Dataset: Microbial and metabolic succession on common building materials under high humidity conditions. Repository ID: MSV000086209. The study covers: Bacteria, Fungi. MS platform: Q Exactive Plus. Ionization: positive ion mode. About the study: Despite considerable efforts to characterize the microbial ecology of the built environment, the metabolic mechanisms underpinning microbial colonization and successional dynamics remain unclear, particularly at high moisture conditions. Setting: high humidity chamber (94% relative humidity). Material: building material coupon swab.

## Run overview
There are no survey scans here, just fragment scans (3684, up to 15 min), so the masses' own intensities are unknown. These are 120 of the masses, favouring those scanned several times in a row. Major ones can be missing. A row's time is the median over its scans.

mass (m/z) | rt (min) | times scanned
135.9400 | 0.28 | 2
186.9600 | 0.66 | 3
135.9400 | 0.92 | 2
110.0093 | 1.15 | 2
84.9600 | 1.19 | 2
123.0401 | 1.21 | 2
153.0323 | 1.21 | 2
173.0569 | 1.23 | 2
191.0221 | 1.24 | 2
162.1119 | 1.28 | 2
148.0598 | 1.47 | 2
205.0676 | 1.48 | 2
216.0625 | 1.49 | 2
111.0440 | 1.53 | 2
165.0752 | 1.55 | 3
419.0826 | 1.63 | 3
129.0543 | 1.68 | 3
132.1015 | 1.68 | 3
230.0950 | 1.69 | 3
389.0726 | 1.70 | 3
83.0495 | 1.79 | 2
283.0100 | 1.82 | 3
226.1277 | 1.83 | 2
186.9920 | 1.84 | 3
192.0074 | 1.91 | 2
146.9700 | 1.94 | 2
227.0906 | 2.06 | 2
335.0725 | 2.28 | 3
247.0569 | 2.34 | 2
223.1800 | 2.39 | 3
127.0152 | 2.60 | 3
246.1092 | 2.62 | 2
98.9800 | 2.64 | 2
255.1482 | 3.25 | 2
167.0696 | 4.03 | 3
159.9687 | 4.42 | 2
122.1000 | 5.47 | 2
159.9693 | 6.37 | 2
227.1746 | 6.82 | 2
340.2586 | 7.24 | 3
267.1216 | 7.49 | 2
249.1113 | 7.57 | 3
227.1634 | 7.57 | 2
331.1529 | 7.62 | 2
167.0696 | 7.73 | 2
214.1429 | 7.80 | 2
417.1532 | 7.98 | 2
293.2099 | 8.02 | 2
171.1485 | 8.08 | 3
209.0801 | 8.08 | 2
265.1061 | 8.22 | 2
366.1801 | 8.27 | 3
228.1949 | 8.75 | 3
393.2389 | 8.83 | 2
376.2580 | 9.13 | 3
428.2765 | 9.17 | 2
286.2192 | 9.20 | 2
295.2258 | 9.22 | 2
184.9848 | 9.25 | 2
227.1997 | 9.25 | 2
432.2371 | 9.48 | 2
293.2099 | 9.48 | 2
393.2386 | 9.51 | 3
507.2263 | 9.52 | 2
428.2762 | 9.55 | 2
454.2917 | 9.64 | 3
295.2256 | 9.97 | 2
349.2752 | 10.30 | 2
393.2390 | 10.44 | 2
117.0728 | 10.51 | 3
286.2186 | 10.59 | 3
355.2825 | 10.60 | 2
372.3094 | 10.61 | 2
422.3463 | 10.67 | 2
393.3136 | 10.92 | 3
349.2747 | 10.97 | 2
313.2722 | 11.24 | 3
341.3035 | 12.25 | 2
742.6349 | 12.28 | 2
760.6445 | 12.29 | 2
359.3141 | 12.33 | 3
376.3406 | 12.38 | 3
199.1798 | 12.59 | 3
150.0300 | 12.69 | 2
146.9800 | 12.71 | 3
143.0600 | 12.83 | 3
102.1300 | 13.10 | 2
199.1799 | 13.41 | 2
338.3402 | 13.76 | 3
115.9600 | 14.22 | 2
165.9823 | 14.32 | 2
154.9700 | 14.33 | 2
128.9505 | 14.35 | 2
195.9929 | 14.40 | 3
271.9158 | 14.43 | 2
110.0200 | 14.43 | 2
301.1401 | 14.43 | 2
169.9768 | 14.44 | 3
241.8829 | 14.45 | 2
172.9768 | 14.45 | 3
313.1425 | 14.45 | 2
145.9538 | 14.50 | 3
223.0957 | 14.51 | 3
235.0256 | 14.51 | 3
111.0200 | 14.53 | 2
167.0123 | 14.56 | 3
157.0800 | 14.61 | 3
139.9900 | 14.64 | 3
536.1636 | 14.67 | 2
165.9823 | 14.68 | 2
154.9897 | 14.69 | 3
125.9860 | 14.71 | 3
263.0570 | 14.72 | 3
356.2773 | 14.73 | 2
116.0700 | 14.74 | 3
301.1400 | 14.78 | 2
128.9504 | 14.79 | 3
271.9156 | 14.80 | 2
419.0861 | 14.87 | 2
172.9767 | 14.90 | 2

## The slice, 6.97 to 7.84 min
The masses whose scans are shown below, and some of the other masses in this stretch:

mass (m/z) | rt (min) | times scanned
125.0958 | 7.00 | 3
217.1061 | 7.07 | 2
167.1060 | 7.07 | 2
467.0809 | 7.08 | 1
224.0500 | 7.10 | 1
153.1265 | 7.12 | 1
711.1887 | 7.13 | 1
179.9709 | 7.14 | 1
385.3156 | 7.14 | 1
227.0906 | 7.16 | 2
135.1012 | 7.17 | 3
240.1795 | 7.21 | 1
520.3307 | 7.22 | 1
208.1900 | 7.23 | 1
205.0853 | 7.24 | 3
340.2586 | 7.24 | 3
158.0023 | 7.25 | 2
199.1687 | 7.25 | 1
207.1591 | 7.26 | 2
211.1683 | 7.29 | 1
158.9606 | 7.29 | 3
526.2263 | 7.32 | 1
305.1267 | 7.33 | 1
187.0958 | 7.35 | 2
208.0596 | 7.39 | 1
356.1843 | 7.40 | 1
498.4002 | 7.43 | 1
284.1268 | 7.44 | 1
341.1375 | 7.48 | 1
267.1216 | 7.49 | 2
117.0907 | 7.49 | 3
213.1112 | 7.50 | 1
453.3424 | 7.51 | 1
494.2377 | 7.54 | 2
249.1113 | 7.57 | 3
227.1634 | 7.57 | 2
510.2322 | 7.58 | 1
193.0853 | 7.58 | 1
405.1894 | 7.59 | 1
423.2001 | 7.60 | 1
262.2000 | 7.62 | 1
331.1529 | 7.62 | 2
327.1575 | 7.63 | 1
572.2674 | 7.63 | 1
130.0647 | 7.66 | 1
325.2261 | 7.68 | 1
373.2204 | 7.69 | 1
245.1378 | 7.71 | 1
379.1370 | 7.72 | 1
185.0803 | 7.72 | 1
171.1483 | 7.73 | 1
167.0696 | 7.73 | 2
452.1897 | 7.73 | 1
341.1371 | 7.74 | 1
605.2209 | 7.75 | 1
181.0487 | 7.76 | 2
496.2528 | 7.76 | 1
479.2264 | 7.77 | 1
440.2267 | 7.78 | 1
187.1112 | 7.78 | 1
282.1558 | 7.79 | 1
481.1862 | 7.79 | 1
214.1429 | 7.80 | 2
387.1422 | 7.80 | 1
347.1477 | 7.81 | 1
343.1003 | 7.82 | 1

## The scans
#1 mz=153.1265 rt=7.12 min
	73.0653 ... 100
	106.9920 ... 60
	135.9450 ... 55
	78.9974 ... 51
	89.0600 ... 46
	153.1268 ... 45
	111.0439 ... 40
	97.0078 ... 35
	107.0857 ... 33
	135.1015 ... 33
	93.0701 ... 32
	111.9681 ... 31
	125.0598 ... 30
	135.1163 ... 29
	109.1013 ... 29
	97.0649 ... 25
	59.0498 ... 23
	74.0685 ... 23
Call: Likely formula C10H16O ([M+H]+, ion C10H17O+). Some main peaks are unassigned, so the spectrum may be mixed.

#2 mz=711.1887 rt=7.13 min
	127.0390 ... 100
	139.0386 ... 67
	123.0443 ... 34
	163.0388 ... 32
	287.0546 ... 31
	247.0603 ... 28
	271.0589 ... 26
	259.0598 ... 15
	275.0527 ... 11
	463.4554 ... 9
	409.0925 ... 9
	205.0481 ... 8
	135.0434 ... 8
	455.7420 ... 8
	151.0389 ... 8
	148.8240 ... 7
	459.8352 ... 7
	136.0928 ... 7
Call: Likely formula C35H34O16 ([M+H]+, ion C35H35O16+). Estimated probability 0.92.
Ranked candidates for C35H34O16 [M+H]+:
  Oc1cc(O)c2c(c1)OC(c1ccc(O)c(O)c1)C(OC1OCC(O)C(O)C1O)C2c1c(O)cc(O)c2c1OC(c1ccc(O)c(O)c1)C(O)C2 (in silico), p=0.16
  Oc1cc(O)c2c(c1)OC(c1ccc(O)c(O)c1)C(O)C2c1c(OC2OCC(O)C(O)C2O)cc(O)c2c1OC(c1ccc(O)c(O)c1)C(O)C2, p=0.06
  not listed, p=0.78

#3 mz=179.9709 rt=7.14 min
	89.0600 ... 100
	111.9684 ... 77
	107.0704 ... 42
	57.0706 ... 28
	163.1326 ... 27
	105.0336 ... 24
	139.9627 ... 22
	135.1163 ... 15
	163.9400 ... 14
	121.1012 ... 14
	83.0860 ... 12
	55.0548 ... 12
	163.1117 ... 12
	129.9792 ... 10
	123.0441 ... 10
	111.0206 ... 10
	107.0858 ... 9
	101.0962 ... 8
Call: No annotation.

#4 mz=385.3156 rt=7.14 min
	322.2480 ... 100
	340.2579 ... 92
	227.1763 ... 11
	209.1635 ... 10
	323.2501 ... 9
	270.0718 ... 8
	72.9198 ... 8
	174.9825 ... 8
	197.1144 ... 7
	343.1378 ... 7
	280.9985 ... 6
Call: Formula candidates: C20H41N4O3+ 0.41. Losses from the precursor: C2H7N to 340.2579.

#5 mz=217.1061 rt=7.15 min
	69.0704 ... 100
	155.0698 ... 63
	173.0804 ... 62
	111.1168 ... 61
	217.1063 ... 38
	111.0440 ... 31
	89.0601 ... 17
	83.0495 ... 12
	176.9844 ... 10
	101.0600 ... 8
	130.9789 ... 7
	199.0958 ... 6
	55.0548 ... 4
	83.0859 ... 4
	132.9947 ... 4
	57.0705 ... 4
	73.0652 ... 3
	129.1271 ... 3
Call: Likely formula C10H16O5 ([M+H]+, ion C10H17O5+). Estimated probability 0.88.

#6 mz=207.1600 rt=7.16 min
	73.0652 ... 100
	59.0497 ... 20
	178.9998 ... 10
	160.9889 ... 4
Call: Small ions: 73.0652 C4H9O+, 59.0497 C3H7O+.

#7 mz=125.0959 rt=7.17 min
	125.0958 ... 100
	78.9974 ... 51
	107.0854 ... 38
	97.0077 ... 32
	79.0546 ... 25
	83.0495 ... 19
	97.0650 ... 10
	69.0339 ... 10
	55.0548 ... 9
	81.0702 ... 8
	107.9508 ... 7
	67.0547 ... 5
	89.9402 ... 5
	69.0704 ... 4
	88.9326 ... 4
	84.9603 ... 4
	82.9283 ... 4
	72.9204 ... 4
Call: Composition C8H13O+; not identified further. This scan alone may not settle the call. Estimated probability 0.94.
Ranked candidates:
  4,5,5-trimethylcyclopent-2-en-1-one, CC1C=CC(=O)C1(C)C as [M+H]+, p=0.10
  gamma-Octanolactone, CCCCC1CCC(=O)O1 as [M+H-H2O]+, p=0.10
  4-ethyl-3-methylcyclopent-2-en-1-one, CCC1CC(=O)C=C1C as [M+H]+, p=0.06
  2,3-Dimethyl-2-cyclohexen-1-one, CC1=C(C)C(=O)CCC1 as [M+H]+, p=0.05
  not listed, p=0.69

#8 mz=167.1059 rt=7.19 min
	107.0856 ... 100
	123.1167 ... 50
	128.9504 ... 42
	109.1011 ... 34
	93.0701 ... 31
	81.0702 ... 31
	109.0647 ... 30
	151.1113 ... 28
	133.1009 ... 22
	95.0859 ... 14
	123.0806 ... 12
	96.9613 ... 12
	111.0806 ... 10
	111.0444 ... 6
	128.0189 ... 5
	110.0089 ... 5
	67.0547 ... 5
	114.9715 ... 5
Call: Likely formula C10H14O2 ([M+H]+, ion C10H15O2+). Estimated probability 0.76.
Ranked candidates for C10H14O2 [M+H]+:
  Nepetalactone, CC1=COC(=O)C2C(C)CCC12, p=0.07
  Wine lactone, CC1=CC2OC(=O)C(C)C2CC1, p=0.04
  not listed, p=0.89

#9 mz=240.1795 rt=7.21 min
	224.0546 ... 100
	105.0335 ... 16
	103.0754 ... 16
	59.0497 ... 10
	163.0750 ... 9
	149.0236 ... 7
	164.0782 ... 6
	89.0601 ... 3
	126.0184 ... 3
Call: Composition C10H26NO5+; not identified further. Some main peaks are unassigned, so the spectrum may be mixed.

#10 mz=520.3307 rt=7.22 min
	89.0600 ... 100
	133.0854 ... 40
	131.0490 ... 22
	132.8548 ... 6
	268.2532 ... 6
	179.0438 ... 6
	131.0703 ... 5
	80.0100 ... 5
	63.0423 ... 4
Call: undecaethylene glycol, OCCOCCOCCOCCOCCOCCOCCOCCOCCOCCOCCO; C22H46O12, [M+NH4]+. No standard was run. Estimated probability 0.91. Class: Organooxygen compounds.
Ranked candidates for C22H46O12 [M+NH4]+:
  undecaethylene glycol, OCCOCCOCCOCCOCCOCCOCCOCCOCCOCCOCCO, p=0.91
  not listed, p=0.09

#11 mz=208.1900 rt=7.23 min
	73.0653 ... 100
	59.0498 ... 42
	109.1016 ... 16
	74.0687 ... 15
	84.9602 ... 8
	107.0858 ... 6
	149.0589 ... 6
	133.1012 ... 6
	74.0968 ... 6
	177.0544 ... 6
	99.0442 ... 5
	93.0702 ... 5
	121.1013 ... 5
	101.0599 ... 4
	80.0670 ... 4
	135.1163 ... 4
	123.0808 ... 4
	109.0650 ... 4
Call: Likely formula C10H22O3 ([M+NH4]+, ion C10H26NO3+). Estimated probability 0.86. Class: Organooxygen compounds.

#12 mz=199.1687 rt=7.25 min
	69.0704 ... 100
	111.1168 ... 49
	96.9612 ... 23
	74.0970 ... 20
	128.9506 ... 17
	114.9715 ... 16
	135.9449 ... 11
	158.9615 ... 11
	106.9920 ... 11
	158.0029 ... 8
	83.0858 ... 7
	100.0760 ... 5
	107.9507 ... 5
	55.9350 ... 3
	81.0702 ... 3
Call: Ion formula probably C12H23O2+. This scan alone may not settle the call. Estimated probability 0.89.

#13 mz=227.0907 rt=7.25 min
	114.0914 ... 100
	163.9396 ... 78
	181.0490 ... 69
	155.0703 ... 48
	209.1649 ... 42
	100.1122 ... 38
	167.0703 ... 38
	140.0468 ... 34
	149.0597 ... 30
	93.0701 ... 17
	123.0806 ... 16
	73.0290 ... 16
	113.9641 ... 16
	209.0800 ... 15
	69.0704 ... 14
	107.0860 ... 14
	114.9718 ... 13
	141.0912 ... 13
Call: Likely formula C11H14O5 ([M+H]+, ion C11H15O5+). Estimated probability 0.98. Class: Organooxygen compounds.

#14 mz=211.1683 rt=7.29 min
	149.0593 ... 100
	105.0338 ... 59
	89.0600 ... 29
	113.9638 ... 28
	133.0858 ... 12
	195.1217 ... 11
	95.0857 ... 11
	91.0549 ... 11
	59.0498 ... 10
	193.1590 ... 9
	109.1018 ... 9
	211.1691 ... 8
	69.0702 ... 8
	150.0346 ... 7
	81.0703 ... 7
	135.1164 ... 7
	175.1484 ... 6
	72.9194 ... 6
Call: Likely formula C13H22O2 ([M+H]+, ion C13H23O2+). Some main peaks are unassigned, so the spectrum may be mixed.

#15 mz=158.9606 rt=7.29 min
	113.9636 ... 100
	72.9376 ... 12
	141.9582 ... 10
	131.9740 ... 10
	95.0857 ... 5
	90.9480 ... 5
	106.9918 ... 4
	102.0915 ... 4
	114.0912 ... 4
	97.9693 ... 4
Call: Reads as inorganic or metal-containing ion. Estimated probability 0.80.

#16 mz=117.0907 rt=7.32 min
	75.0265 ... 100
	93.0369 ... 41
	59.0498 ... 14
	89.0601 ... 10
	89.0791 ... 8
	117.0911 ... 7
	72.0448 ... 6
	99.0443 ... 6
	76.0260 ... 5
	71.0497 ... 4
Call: Likely formula C6H12O2 ([M+H]+, ion C6H13O2+). Some main peaks are unassigned, so the spectrum may be mixed.

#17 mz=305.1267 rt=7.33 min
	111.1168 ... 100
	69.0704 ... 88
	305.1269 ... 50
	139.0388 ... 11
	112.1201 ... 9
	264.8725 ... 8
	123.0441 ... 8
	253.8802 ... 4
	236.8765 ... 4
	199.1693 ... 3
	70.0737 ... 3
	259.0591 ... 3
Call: Formula candidates: C11H21N4O4S+ 0.09. Small ions: 139.0388 C7H7O3+, 123.0441 C7H7O2+, 111.1168 C8H15+, 69.0704 C5H9+.

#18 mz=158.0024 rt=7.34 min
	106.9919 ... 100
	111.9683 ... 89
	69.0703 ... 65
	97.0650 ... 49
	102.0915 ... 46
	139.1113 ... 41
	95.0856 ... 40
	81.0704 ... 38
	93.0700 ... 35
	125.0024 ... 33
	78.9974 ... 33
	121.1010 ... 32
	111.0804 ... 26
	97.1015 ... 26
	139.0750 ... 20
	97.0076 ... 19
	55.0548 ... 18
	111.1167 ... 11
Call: Unassigned.

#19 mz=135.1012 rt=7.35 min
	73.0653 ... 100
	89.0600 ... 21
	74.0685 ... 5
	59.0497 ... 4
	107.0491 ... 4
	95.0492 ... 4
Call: Likely 2-(2-Ethoxyethoxy)ethanol, CCOCCOCCO (C6H14O3, [M+H]+). Estimated probability 0.80.
Ranked candidates for C6H14O3 [M+H]+:
  2-(2-Ethoxyethoxy)ethanol, CCOCCOCCO, p=0.80
  not listed, p=0.20

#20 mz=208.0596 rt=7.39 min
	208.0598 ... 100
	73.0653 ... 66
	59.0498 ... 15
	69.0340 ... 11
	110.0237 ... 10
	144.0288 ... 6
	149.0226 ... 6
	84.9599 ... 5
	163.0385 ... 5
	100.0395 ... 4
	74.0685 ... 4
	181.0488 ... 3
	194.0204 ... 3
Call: Ion formula probably C10H10NO4+.

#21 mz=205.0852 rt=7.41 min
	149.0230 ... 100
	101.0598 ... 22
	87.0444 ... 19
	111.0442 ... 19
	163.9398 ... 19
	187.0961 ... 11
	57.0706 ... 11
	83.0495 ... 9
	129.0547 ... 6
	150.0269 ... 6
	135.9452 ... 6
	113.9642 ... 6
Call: Tentatively Monobutyl phthalate, CCCCOC(=O)c1ccccc1C(=O)O (C12H14O4, [M+H-H2O]+). Estimated probability 0.60.
Ranked candidates for C12H14O4 [M+H-H2O]+:
  Monobutyl phthalate, CCCCOC(=O)c1ccccc1C(=O)O, p=0.60
  not listed, p=0.40

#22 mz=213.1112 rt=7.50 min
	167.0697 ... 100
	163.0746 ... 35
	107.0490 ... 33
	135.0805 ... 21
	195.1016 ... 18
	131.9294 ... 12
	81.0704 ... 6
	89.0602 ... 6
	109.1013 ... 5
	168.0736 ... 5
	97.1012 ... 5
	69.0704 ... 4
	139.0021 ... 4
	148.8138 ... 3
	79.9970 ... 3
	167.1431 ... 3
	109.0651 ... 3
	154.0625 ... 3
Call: Tentatively 4-(3-hydroxypropyl)-2,6-dimethoxyphenol, COc1cc(CCCO)cc(OC)c1O (C11H16O4, [M+H]+). Estimated probability 0.65. Class: Phenols.
Ranked candidates for C11H16O4 [M+H]+:
  4-(3-hydroxypropyl)-2,6-dimethoxyphenol, COc1cc(CCCO)cc(OC)c1O, p=0.65
  not listed, p=0.35

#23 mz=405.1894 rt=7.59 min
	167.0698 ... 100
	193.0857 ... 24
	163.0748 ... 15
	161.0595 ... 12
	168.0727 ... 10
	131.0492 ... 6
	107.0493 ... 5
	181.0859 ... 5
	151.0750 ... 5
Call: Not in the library, but it fragments like Hexahydrocurcumin (COc1cc(CCC(=O)CC(O)CCc2ccc(O)c(OC)c2)ccc1O) offset by +30.0106 = +CH2O. So [M+H]+ of C22H28O7. The scaffold is a hypothesis.

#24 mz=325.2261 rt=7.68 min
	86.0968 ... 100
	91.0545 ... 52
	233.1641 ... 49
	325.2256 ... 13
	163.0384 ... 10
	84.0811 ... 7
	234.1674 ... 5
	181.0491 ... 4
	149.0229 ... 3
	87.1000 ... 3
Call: Composition C21H29N2O+; not identified further. Estimated probability 1.00. Class: Carboxylic acids and derivatives.

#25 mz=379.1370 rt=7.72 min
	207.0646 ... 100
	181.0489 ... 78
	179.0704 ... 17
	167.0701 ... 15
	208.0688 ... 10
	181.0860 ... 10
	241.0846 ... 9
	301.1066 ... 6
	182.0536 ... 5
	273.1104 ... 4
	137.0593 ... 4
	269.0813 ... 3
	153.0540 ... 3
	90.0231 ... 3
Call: Likely formula C19H22O8 ([M+H]+, ion C19H23O8+). Estimated probability 0.94.
Ranked candidates for C19H22O8 [M+H]+:
  COc1cc(C(=O)C(CO)c2cc(OC)c(O)c(OC)c2)cc(OC)c1O, p=0.18
  COc1cc(C(=O)C(CO)Oc2c(OC)cccc2OC)cc(OC)c1O, p=0.07
  not listed, p=0.75

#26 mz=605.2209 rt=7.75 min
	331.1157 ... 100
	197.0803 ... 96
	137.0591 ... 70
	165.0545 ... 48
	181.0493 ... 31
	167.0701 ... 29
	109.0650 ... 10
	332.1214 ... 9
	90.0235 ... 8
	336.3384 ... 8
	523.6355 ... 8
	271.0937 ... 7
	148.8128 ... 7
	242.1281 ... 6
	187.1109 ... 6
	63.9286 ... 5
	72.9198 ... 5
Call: Likely formula C30H36O13 ([M+H]+, ion C30H37O13+). Estimated probability 0.86.

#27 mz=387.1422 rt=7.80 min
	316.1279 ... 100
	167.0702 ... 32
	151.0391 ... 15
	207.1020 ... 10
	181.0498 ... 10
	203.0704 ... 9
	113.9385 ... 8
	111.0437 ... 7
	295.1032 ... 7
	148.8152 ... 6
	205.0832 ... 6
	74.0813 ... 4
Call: Ion formula probably C21H23O7+. This scan alone may not settle the call.

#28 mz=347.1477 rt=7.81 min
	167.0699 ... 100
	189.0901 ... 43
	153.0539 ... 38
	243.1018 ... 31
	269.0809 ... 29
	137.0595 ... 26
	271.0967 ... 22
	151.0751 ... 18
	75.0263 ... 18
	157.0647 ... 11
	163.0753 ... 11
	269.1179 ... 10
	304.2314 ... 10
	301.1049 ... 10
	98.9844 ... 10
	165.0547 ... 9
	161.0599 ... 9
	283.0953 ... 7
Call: Likely formula C19H22O6 ([M+H]+, ion C19H23O6+). Estimated probability 0.94.

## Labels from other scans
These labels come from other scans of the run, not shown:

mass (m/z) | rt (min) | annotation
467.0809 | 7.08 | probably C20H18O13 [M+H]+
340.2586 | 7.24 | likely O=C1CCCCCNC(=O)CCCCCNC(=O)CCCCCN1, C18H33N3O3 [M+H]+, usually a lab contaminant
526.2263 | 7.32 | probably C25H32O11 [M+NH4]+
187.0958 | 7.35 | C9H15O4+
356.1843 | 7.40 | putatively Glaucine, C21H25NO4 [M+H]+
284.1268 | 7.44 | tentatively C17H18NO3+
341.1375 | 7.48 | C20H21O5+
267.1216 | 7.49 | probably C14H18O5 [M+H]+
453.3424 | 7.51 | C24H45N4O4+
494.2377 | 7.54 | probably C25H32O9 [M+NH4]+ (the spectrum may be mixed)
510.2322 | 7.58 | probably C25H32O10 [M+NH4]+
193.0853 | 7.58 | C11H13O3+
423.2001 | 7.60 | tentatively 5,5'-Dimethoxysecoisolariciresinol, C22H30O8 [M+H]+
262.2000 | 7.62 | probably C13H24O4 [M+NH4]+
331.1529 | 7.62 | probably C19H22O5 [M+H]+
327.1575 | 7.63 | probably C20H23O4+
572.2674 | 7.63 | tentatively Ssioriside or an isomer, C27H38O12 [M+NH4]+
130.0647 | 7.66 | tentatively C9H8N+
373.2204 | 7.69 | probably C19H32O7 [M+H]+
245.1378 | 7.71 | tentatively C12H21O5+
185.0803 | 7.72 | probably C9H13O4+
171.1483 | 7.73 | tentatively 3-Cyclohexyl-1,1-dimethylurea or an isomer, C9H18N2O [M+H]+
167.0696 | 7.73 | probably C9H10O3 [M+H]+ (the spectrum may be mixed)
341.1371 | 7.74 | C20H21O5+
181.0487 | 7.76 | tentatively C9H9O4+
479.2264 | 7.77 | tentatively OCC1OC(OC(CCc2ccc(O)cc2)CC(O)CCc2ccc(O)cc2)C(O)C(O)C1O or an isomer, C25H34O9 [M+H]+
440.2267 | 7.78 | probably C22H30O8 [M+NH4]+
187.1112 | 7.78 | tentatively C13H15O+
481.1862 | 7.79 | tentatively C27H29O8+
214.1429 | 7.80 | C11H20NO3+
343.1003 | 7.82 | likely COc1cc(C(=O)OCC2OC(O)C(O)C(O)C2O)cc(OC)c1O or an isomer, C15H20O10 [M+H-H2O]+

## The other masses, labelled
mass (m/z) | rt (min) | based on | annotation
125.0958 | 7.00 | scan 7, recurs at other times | probably C8H13O+ (perhaps background, or a peak's tail)
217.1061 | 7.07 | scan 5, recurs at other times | probably C10H16O5 [M+H]+ (perhaps background, or a peak's tail)
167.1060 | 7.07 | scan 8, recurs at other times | probably C10H14O2 [M+H]+ (perhaps background, or a peak's tail)
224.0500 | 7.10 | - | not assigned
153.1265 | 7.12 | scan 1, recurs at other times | probably C10H16O [M+H]+ (the spectrum may be mixed) (perhaps background, or a peak's tail)
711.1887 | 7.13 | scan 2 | probably C35H34O16 [M+H]+
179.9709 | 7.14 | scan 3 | not assigned
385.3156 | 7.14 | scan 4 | not assigned
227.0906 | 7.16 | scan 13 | probably C11H14O5 [M+H]+
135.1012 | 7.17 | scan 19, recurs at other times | likely 2-(2-Ethoxyethoxy)ethanol, C6H14O3 [M+H]+, usually a lab contaminant (perhaps background, or a peak's tail)
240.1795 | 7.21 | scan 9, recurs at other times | probably C10H26NO5+ (the spectrum may be mixed) (perhaps background, or a peak's tail)
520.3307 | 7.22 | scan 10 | undecaethylene glycol, C22H46O12 [M+NH4]+, usually a lab contaminant
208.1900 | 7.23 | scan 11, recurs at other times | probably C10H22O3 [M+NH4]+ (perhaps background, or a peak's tail)
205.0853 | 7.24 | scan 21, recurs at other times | tentatively Monobutyl phthalate, C12H14O4 [M+H-H2O]+, usually a lab contaminant (perhaps background, or a peak's tail)
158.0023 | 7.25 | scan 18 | not assigned
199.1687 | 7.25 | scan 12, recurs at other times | tentatively C12H23O2+ (perhaps background, or a peak's tail)
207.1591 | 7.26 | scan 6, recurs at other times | not assigned (perhaps background, or a peak's tail)
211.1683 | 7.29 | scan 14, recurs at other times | probably C13H22O2 [M+H]+ (the spectrum may be mixed) (perhaps background, or a peak's tail)
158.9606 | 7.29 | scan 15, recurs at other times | probably an inorganic or metal-containing ion (perhaps background, or a peak's tail)
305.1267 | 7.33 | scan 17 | not assigned
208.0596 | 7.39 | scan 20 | tentatively C10H10NO4+
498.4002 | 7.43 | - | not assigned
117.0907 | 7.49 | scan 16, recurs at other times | probably C6H12O2 [M+H]+ (the spectrum may be mixed) (perhaps background, or a peak's tail)
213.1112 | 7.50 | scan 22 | tentatively 4-(3-hydroxypropyl)-2,6-dimethoxyphenol, C11H16O4 [M+H]+
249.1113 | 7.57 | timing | probably [M+H-H2O]+ of the molecule that gives 267.1216 (C14H18O5)
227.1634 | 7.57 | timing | probably [M+H-H2O]+ of the molecule that gives 262.2000 (C13H24O4)
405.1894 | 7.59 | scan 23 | probably C22H28O7 [M+H]+
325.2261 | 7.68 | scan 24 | C21H29N2O+
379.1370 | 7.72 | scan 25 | probably C19H22O8 [M+H]+
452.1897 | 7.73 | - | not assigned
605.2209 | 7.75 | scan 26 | probably C30H36O13 [M+H]+
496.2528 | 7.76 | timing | probably [M+NH4]+ of the molecule that gives 479.2264 (C25H34O9)
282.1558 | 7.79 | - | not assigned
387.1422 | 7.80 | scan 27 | tentatively C21H23O7+
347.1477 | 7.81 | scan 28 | probably C19H22O6 [M+H]+

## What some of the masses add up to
- At 7.49 min, 2 masses probably come from one molecule, C14H18O5: 267.1216 [M+H]+ and 249.1113 [M+H-H2O]+.
- At 7.62 min, 2 masses probably come from one molecule, C13H24O4: 262.2000 [M+NH4]+ and 227.1634 [M+H-H2O]+.
- At 7.77 min, 2 masses probably come from one molecule, tentatively OCC1OC(OC(CCc2ccc(O)cc2)CC(O)CCc2ccc(O)cc2)C(O)C(O)C1O or an isomer (C25H34O9): 479.2264 [M+H]+ and 496.2528 [M+NH4]+.